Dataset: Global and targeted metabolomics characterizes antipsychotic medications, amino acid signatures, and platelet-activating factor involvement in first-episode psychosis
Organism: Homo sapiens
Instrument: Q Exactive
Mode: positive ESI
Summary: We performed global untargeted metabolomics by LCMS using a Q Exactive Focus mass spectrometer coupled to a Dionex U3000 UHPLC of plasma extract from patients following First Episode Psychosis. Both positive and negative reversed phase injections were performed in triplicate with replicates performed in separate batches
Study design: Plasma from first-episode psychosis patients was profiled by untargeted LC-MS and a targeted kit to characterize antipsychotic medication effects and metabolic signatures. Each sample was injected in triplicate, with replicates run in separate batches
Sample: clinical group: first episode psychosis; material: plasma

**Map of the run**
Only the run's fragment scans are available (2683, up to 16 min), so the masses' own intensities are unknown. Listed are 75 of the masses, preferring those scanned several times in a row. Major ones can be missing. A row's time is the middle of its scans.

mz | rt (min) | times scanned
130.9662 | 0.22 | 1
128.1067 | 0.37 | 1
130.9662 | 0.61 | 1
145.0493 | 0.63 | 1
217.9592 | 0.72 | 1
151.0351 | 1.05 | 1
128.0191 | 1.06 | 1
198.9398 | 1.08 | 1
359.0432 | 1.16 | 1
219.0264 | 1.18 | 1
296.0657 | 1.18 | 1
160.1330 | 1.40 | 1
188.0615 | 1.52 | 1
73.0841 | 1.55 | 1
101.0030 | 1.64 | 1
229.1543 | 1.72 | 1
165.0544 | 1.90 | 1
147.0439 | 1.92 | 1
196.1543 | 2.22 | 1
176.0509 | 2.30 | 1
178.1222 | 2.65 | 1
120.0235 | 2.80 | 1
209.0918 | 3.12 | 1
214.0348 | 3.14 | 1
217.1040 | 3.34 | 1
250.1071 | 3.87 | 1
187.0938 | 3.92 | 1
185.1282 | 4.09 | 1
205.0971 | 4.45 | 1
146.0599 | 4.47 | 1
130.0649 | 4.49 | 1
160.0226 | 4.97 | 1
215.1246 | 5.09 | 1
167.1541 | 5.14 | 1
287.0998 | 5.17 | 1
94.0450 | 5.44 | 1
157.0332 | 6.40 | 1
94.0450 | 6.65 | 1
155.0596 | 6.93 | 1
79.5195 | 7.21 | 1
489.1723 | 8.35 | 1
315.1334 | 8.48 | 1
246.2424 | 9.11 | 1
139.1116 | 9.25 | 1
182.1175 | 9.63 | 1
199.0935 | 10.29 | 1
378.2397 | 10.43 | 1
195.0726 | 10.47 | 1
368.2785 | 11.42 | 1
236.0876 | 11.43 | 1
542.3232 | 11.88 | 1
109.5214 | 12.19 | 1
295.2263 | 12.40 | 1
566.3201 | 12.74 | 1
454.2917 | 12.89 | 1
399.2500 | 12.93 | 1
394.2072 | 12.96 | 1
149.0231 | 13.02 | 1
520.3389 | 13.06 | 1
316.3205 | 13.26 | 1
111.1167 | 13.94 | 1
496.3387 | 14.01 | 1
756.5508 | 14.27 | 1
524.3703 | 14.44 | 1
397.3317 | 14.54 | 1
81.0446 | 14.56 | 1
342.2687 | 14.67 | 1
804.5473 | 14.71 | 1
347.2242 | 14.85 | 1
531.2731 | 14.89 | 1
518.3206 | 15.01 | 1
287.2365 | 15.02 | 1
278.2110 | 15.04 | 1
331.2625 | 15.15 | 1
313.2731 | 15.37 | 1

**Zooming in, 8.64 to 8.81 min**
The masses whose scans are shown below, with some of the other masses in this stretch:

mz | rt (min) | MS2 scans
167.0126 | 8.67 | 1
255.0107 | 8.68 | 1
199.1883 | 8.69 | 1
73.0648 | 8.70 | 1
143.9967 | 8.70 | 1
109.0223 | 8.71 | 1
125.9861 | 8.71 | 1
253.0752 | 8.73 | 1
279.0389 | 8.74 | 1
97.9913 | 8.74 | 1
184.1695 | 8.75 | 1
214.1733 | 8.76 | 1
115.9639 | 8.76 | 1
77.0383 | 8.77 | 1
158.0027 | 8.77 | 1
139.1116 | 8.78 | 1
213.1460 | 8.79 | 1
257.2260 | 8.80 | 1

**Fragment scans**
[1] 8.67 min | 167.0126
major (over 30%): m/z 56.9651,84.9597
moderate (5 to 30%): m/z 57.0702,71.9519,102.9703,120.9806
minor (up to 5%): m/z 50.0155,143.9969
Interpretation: Likely inorganic or metal-containing ion.

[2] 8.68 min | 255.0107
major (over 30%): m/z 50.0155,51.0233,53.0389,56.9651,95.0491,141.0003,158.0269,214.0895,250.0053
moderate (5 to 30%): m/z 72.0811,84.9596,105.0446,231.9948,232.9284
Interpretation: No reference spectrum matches. No confident formula. Low-mass fragments fit 53.0389 C4H5+, 51.0233 C4H3+.

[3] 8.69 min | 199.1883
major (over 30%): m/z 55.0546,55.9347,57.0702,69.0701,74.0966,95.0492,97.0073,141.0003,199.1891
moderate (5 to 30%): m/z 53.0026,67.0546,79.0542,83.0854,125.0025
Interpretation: Ion C12H24NO+, likely [M+H]+ of C12H23NO; structure open. The selected precursor is its M+1 isotope peak.

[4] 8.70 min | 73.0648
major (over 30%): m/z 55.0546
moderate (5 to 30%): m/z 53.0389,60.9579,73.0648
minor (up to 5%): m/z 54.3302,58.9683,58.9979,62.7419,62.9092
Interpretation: Ion C4H9O+, likely [M+H]+ of C4H8O; structure open. Class: Organooxygen compounds.
Possible structures for C4H8O [M+H]+ (probability):
  2-methylpropanal, CC(C)C=O (0.31)
  Butanone, CCC(C)=O (0.10)
  3-Buten-1-ol, C=CCCO (0.08)
  Cyclobutanol, OC1CCC1 (0.06)
  other (0.45)
Fragment ions:
  55.0546 = C4H7+ (loss of H2O)
  73.0648 = C4H9O+ (precursor)

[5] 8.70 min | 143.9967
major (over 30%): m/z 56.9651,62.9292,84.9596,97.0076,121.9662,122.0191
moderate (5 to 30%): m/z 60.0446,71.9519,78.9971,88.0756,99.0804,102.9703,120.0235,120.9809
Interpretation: Likely inorganic or metal-containing ion. A better scan would help confirm this.

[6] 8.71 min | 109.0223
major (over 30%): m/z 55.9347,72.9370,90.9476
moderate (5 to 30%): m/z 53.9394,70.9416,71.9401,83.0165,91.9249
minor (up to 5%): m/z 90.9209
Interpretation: Likely inorganic or metal-containing ion.

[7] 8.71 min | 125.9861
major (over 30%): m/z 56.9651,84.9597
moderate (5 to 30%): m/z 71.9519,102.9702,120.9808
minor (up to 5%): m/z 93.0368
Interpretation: Likely inorganic or metal-containing ion.

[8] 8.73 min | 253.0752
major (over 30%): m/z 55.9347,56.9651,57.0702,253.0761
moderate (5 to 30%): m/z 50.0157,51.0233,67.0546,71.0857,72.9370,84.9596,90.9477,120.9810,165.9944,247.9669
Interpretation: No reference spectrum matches. No confident formula. Low-mass fragments fit 71.0857 C5H11+, 67.0546 C5H7+, 57.0702 C4H9+, 51.0233 C4H3+.

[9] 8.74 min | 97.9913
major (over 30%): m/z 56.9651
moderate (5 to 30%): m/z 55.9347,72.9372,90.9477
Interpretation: Likely inorganic or metal-containing ion.

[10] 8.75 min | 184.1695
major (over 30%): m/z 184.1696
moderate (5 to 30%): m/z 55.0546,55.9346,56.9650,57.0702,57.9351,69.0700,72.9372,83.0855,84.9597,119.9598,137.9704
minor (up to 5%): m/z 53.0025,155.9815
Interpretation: Ion formula probably C11H22NO+.

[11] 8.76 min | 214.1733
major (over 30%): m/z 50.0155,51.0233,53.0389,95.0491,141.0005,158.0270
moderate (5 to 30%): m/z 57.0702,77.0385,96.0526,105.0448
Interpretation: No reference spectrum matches. No confident formula.

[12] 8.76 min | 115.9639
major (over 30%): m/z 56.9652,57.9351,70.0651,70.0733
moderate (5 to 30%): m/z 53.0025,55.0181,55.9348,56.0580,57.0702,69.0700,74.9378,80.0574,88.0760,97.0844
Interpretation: Reads as nickel adduct ion (NiC2H4NO+).

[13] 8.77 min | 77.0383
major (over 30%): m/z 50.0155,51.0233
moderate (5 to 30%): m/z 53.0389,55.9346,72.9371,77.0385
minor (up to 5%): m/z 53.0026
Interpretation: [M+H-H2O]+ of C6H6O; best candidate, uncertain: Phenol, Oc1ccccc1.
Possible structures for C6H6O [M+H-H2O]+ (probability):
  Phenol, Oc1ccccc1 (0.68)
  other (0.32)
Fragment ions:
  50.0155 = C4H2+•
  51.0233 = C4H3+ (loss of C2H2)
  77.0385 = C6H5+ (precursor)

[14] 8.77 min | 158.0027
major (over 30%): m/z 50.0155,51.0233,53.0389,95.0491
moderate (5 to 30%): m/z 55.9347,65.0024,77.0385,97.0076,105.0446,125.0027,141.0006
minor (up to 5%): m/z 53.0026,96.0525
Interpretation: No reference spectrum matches. No confident formula. Low-mass fragments fit 51.0233 C4H3+.

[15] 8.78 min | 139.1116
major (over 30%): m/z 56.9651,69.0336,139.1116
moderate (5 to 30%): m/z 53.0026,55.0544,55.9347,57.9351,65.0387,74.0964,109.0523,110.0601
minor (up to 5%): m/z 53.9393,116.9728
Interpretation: The ion is C9H15O+. Some main peaks are unassigned, so the spectrum may be mixed.

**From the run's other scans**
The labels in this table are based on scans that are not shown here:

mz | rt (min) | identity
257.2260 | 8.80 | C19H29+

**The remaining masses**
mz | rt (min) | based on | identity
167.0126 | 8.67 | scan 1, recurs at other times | probably an inorganic or metal-containing ion (perhaps background, or a peak's tail)
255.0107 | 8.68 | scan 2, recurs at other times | unknown (perhaps background, or a peak's tail)
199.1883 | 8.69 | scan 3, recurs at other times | perhaps an isotope peak of C12H24NO+ (perhaps background, or a peak's tail)
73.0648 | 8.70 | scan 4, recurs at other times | probably C4H8O [M+H]+ (perhaps background, or a peak's tail)
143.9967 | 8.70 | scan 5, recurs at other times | probably an inorganic or metal-containing ion (perhaps background, or a peak's tail)
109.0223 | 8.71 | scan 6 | probably an inorganic or metal-containing ion
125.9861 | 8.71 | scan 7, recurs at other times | probably an inorganic or metal-containing ion (perhaps background, or a peak's tail)
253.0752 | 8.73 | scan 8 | unknown
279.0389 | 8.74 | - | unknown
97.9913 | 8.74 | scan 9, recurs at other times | probably an inorganic or metal-containing ion (perhaps background, or a peak's tail)
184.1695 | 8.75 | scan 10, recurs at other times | tentatively C11H22NO+ (perhaps background, or a peak's tail)
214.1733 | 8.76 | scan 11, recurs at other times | unknown (perhaps background, or a peak's tail)
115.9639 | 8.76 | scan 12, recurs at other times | probably a nickel adduct ion (perhaps background, or a peak's tail)
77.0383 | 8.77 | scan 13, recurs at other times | tentatively Phenol, C6H6O [M+H-H2O]+ (perhaps background, or a peak's tail)
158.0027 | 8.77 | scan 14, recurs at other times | unknown (perhaps background, or a peak's tail)
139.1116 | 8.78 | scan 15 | probably C9H15O+ (the spectrum may be mixed)
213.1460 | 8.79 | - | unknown